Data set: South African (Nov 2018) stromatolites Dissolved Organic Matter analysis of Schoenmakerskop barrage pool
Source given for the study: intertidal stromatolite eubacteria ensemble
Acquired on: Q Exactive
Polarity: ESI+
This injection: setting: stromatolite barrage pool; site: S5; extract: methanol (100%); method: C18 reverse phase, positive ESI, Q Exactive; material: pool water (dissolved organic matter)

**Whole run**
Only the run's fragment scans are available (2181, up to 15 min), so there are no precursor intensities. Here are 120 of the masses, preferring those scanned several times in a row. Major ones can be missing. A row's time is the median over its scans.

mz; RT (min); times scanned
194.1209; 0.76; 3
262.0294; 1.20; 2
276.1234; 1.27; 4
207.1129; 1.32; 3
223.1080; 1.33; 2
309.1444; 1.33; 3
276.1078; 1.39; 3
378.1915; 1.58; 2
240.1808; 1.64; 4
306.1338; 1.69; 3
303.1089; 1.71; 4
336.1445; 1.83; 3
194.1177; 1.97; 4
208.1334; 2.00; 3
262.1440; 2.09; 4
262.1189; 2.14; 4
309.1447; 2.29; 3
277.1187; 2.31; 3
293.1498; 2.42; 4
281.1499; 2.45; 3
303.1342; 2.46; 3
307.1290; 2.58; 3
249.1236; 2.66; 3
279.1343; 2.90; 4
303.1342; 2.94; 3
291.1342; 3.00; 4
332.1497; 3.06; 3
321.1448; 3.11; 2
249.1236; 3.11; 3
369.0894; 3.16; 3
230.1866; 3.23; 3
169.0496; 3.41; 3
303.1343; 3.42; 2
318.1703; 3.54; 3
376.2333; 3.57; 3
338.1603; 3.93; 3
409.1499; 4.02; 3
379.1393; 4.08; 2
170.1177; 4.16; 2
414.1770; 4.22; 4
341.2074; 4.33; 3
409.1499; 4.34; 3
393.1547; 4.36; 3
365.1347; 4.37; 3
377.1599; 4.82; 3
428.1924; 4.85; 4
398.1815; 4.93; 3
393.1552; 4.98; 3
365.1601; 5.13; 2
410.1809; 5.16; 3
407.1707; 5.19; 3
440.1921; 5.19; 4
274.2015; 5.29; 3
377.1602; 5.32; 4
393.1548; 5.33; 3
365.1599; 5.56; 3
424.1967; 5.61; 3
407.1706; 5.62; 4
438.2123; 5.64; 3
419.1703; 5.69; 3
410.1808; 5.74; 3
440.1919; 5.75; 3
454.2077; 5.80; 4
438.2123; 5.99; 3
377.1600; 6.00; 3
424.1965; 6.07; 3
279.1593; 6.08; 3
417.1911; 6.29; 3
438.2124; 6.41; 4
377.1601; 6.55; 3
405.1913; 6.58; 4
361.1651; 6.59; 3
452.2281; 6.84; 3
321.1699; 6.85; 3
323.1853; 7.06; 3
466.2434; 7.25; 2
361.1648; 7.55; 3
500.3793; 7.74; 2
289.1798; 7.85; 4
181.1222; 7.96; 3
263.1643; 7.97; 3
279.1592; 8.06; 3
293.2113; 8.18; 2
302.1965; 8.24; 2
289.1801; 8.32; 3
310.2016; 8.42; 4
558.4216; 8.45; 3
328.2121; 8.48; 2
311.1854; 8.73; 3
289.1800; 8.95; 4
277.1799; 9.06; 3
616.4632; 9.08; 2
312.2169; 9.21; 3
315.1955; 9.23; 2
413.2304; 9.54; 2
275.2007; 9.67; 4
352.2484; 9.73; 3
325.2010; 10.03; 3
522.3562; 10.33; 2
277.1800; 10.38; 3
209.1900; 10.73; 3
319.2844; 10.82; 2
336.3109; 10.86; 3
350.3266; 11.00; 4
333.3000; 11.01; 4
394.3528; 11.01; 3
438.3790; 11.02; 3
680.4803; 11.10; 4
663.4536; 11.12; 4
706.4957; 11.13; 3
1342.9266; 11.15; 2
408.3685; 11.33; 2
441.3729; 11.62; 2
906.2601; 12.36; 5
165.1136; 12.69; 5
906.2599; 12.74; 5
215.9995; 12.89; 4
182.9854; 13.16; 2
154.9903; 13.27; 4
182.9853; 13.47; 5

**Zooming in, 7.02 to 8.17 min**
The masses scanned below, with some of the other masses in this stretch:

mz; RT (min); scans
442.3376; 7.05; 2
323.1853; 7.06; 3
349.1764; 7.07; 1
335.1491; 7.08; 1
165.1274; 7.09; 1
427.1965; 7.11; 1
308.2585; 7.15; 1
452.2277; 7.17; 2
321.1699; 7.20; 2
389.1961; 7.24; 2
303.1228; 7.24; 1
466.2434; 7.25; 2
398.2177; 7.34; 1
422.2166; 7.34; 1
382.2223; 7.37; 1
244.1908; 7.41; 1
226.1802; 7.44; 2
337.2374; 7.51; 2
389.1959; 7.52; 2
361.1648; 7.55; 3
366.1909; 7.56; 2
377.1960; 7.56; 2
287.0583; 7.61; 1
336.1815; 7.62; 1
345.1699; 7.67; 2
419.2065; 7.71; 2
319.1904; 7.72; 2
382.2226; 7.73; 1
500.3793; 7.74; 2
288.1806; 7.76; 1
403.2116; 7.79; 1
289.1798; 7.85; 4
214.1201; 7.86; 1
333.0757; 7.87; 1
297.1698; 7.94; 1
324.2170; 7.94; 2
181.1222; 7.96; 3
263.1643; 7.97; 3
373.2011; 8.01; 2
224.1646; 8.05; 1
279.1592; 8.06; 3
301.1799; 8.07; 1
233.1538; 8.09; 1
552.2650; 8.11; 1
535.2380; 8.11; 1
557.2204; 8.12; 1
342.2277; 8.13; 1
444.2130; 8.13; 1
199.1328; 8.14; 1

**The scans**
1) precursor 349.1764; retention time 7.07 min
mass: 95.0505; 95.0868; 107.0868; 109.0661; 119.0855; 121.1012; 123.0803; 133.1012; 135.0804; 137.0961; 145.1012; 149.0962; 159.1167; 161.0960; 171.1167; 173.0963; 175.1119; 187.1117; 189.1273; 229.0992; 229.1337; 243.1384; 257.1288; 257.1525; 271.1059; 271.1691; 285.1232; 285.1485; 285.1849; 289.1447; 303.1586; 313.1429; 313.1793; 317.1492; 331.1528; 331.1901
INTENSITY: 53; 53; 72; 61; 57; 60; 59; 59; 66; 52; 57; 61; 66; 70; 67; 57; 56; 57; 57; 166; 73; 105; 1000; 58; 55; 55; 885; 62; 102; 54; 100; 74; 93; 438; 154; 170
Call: Losses from the precursor: CH4O to 317.1492. C18H25N2O5+; most likely C18H24N2O5 as [M+H]+. No structure assigned.

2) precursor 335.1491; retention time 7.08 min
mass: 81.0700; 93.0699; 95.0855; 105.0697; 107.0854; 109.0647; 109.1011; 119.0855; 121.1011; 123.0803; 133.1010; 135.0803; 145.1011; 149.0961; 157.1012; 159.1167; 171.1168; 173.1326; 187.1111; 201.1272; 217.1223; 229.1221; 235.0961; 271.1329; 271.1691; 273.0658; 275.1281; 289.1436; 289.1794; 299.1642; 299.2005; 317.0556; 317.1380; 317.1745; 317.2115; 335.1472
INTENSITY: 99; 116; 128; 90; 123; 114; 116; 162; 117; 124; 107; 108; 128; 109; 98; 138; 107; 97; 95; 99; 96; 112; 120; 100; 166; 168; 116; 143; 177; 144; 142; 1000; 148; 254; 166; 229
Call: Losses from the precursor: H2O to 317.1380, CH2O2 to 289.1436, C2H4O2 to 275.1281, C6H8O6 to 159.1167. Tentative composition C18H23O6+.

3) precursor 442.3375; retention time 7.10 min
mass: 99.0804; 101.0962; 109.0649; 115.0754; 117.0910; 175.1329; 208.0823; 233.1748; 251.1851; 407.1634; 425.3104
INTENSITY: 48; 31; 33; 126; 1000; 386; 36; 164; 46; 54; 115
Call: Losses from the precursor: NH3 to 425.3104. [M+NH4]+ of C21H44O8, probably PPG (7), CC(O)COC(C)COC(C)COC(C)COC(C)COC(C)COC(C)CO. Likely class: Organooxygen compounds.
Chance of each structure for C21H44O8 [M+NH4]+: 0.73 PPG (7), CC(O)COC(C)COC(C)COC(C)COC(C)COC(C)COC(C)CO; 0.04 CC(O)COCC(C)OCC(C)OCC(C)OCC(C)OCC(C)OCC(C)O; 0.23 something else

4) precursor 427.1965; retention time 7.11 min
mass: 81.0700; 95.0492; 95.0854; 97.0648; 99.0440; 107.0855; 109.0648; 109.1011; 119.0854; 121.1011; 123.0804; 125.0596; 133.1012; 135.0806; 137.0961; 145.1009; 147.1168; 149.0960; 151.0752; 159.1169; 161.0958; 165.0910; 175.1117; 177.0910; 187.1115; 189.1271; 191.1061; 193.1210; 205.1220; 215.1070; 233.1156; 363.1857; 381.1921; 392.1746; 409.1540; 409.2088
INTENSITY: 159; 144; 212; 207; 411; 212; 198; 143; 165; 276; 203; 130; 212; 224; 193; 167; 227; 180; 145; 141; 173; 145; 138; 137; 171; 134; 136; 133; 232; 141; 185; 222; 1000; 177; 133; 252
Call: Assigned ions: 205.1220 C13H17O2+, 99.0440 C5H7O2+. Tentative composition C21H31O9+.

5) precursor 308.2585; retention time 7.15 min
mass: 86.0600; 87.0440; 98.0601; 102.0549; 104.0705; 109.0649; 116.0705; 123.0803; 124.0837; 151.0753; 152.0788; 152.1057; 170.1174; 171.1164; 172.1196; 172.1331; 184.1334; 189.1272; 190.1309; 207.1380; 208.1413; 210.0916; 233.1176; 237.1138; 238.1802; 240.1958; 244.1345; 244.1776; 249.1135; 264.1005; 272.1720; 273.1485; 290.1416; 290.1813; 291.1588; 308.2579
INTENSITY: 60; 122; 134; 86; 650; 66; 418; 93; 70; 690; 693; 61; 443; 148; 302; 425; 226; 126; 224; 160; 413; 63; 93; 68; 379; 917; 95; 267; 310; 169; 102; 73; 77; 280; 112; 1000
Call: Losses from the precursor: C5H8 to 240.1958. Tentative composition C19H34NO2+.

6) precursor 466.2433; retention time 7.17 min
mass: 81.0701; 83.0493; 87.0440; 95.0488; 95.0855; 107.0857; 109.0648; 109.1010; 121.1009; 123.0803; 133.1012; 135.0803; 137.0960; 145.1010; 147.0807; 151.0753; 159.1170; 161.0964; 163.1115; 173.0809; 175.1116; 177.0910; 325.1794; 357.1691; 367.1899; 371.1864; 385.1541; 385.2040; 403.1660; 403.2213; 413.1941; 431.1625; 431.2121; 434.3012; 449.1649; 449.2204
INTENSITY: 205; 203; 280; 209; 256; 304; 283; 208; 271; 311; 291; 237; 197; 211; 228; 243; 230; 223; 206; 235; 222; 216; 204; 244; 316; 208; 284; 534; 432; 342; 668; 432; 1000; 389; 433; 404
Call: Tentative composition C24H36NO8+.

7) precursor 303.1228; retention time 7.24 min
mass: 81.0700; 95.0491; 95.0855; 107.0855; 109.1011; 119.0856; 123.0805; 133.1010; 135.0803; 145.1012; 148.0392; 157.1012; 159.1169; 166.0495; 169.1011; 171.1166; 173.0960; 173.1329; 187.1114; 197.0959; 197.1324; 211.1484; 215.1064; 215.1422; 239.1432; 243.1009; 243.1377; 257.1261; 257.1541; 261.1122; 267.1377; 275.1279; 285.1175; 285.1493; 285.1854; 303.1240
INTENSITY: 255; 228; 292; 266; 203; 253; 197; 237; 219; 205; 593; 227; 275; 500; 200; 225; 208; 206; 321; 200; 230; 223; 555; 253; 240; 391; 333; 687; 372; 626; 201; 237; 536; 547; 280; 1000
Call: Losses from the precursor: CO to 275.1279, C2H2O to 261.1122, C2H4O2 to 243.1009. Tentative composition C17H19O5+. Possibly formed in the source.

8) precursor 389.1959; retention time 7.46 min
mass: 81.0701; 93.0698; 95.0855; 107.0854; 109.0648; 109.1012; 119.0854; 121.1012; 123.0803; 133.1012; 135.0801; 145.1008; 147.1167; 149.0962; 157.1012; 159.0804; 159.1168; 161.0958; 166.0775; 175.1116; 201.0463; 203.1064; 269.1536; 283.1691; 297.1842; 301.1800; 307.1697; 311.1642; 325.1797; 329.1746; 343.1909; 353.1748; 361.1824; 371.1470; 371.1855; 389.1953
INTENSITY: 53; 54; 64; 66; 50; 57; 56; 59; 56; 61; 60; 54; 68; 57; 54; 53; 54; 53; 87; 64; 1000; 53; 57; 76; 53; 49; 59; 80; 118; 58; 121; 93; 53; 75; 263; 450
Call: Losses from the precursor: H2O to 371.1855, CH2O2 to 343.1909, CH2O2 + H2O to 325.1797. C22H29O6+; most likely C22H28O6 as [M+H]+. No structure assigned.

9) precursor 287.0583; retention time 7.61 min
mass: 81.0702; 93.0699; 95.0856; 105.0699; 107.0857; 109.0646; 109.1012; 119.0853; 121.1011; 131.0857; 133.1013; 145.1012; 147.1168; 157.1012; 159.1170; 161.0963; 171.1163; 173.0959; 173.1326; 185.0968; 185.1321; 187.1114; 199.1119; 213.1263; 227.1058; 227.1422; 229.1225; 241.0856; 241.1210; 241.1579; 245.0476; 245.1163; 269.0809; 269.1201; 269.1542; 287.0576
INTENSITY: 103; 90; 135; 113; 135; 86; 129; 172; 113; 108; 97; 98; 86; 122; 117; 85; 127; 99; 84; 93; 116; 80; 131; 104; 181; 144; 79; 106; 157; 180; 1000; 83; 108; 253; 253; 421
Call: Losses from the precursor: C2H2O to 245.0476. Ion formula C15H12ClN2O2+; adduct and structure open.

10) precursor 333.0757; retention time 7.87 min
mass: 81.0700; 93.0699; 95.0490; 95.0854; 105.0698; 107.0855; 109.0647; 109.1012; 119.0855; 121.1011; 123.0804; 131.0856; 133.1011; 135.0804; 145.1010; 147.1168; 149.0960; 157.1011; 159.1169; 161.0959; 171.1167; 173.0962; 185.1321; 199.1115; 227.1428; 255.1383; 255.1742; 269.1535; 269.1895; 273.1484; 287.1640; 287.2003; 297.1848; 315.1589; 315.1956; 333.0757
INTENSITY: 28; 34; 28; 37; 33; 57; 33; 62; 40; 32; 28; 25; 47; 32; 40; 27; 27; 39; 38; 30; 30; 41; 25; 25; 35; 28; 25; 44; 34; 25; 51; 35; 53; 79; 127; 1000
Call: Fragments with one fitting formula: 119.0855 C9H11+, 109.1012 C8H13+, 107.0855 C8H11+, 95.0854 C7H11+, 93.0699 C7H9+. No formula scored well. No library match.

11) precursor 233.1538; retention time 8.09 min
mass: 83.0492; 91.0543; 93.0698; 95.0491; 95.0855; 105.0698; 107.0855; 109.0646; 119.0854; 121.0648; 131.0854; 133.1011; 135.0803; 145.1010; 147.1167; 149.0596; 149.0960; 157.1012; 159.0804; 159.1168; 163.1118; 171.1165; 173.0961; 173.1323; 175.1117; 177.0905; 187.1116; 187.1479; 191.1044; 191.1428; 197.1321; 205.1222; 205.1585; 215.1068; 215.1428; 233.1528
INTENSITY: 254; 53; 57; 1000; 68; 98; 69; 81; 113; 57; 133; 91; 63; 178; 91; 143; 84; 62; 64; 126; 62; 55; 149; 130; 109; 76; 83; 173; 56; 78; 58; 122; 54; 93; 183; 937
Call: Assigned product ions: 95.0491 C6H7O+, 83.0492 C5H7O+. Ion formula C15H21O2+; adduct and structure open.

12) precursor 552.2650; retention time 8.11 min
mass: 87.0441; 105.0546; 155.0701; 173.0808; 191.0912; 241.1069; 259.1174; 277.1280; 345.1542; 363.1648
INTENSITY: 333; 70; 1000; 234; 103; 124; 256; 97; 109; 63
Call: [M+NH4]+ of C24H38O13, probably CC(O)CC(=O)OC(C)CC(=O)OC(C)CC(=O)OC(C)CC(=O)OC(C)CC(=O)OC(C)CC(=O)O. Likely class: Carboxylic acids and derivatives.
Chance of each structure for C24H38O13 [M+NH4]+: 0.76 CC(O)CC(=O)OC(C)CC(=O)OC(C)CC(=O)OC(C)CC(=O)OC(C)CC(=O)OC(C)CC(=O)O; 0.24 something else

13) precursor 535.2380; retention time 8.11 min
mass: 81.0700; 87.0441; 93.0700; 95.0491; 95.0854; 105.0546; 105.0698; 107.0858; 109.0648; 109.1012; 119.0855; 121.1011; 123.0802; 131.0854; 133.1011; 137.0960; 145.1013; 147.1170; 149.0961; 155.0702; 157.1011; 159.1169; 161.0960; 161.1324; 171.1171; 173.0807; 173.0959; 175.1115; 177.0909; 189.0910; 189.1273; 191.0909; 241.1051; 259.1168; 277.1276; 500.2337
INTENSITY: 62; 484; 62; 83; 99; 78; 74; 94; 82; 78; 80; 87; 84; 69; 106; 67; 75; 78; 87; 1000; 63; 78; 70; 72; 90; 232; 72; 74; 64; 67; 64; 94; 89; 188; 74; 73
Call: Appears at about the same time as scan 12, and the two masses fit one molecule, C24H38O13, as [M+NH4]+ there and [M+H]+ here. [M+H]+ of C24H38O13, probably CC(O)CC(=O)OC(C)CC(=O)OC(C)CC(=O)OC(C)CC(=O)OC(C)CC(=O)OC(C)CC(=O)O.
Chance of each structure for C24H38O13 [M+H]+: 0.71 CC(O)CC(=O)OC(C)CC(=O)OC(C)CC(=O)OC(C)CC(=O)OC(C)CC(=O)OC(C)CC(=O)O; 0.29 something else

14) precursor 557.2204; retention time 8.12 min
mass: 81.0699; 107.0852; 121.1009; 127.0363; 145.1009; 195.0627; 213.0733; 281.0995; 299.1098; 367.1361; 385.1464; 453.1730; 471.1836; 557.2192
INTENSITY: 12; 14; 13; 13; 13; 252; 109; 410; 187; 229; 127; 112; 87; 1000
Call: Elutes with scan 12, and the two masses fit one molecule, C24H38O13, as [M+NH4]+ there and [M+Na]+ here. [M+Na]+ of C24H38O13, probably CC(O)CC(=O)OC(C)CC(=O)OC(C)CC(=O)OC(C)CC(=O)OC(C)CC(=O)OC(C)CC(=O)O.
Chance of each structure for C24H38O13 [M+Na]+: 0.79 CC(O)CC(=O)OC(C)CC(=O)OC(C)CC(=O)OC(C)CC(=O)OC(C)CC(=O)OC(C)CC(=O)O; 0.21 something else

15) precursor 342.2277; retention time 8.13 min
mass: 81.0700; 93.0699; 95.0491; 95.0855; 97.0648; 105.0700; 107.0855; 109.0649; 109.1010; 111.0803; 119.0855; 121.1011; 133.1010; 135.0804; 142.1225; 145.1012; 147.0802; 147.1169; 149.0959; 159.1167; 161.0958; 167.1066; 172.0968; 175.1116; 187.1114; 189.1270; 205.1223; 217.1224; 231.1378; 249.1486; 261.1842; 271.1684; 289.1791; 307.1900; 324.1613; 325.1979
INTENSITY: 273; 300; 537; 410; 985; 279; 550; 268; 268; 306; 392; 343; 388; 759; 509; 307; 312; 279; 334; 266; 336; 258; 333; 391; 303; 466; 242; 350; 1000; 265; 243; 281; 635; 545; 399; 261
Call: Ion formula C18H32NO5+; adduct and structure open.

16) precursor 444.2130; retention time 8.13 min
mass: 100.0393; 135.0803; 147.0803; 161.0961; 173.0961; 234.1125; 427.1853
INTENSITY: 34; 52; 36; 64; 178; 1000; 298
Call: Fragments: 427.1853 C23H27N2O6+, 234.1125 C13H16NO3+, 173.0961 C12H13O+, 161.0961 C11H13O+. Ion formula C23H30N3O6+; adduct and structure open.

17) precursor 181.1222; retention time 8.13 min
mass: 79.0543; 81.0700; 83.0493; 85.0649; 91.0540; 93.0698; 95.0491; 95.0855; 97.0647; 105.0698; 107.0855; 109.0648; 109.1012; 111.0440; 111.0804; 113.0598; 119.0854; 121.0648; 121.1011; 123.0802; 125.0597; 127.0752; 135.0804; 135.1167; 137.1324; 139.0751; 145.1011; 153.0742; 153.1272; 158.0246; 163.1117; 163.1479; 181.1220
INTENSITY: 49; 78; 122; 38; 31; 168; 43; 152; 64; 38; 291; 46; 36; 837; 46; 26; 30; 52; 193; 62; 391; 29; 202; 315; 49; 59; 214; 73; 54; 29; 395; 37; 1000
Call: Ion formula C11H17O2+; adduct and structure open.

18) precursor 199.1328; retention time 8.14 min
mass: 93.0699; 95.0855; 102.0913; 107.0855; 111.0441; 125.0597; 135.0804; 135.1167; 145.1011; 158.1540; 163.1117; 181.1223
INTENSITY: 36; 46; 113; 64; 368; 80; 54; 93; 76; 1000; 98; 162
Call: Losses from the precursor: H2O to 181.1223. Fragments: 181.1223 C11H17O2+, 111.0441 C6H7O2+. C11H19O3+; most likely C11H18O3 as [M+H]+. No structure assigned. Some main peaks are unassigned, so the spectrum may be mixed.

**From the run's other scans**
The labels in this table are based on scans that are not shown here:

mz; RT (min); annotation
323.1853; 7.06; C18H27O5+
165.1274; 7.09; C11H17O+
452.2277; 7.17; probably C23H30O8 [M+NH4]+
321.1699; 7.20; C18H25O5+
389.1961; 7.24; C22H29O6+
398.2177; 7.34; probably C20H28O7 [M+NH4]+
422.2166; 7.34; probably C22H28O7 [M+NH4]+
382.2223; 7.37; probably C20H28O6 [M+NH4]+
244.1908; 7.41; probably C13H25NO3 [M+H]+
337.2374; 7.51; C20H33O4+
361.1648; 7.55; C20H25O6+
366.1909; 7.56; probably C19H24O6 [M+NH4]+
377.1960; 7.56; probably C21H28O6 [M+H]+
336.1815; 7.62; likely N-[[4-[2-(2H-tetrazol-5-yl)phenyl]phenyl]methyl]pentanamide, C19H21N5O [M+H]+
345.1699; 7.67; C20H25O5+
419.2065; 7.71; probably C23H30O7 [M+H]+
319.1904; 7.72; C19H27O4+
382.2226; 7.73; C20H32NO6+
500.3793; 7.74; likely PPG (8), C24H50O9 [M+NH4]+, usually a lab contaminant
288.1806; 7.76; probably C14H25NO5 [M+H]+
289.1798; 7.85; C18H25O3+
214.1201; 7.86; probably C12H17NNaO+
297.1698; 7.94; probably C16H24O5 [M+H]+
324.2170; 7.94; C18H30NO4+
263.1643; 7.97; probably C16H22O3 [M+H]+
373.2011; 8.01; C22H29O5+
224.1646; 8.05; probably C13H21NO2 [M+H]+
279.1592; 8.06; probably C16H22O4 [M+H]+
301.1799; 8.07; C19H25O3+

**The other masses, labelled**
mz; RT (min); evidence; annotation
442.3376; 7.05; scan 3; likely PPG (7), C21H44O8 [M+NH4]+, usually a lab contaminant
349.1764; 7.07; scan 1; probably C18H24N2O5 [M+H]+
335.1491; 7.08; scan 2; tentatively C18H23O6+
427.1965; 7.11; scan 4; tentatively C21H31O9+
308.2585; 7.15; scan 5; tentatively C19H34NO2+
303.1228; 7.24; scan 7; tentatively C17H19O5+
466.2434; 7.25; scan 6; tentatively C24H36NO8+
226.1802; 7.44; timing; probably [M+H-H2O]+ of the molecule that gives 244.1908 (C13H25NO3)
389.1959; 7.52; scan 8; probably C22H28O6 [M+H]+
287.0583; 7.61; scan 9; probably C15H12ClN2O2+
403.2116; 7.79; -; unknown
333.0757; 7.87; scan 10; unknown
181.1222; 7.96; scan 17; C11H17O2+
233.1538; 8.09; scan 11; C15H21O2+
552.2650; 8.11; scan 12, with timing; probably [M+NH4]+ of the molecule that gives 535.2380 (C24H38O13), usually a lab contaminant
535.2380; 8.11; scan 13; likely CC(O)CC(=O)OC(C)CC(=O)OC(C)CC(=O)OC(C)CC(=O)OC(C)CC(=O)OC(C)CC(=O)O, C24H38O13 [M+H]+, usually a lab contaminant
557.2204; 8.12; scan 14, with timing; probably [M+Na]+ of the molecule that gives 535.2380 (C24H38O13), usually a lab contaminant
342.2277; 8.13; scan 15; C18H32NO5+
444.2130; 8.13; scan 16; C23H30N3O6+
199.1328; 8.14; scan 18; probably C11H18O3 [M+H]+ (the spectrum may be mixed)

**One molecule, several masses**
- At 7.41 min, 2 masses probably come from one molecule, C13H25NO3: 244.1908 [M+H]+ and 226.1802 [M+H-H2O]+.
- At 8.11 min, 3 masses probably come from one molecule, likely CC(O)CC(=O)OC(C)CC(=O)OC(C)CC(=O)OC(C)CC(=O)OC(C)CC(=O)OC(C)CC(=O)O (C24H38O13), usually a lab contaminant: 535.2380 [M+H]+, 557.2204 [M+Na]+ and 552.2650 [M+NH4]+.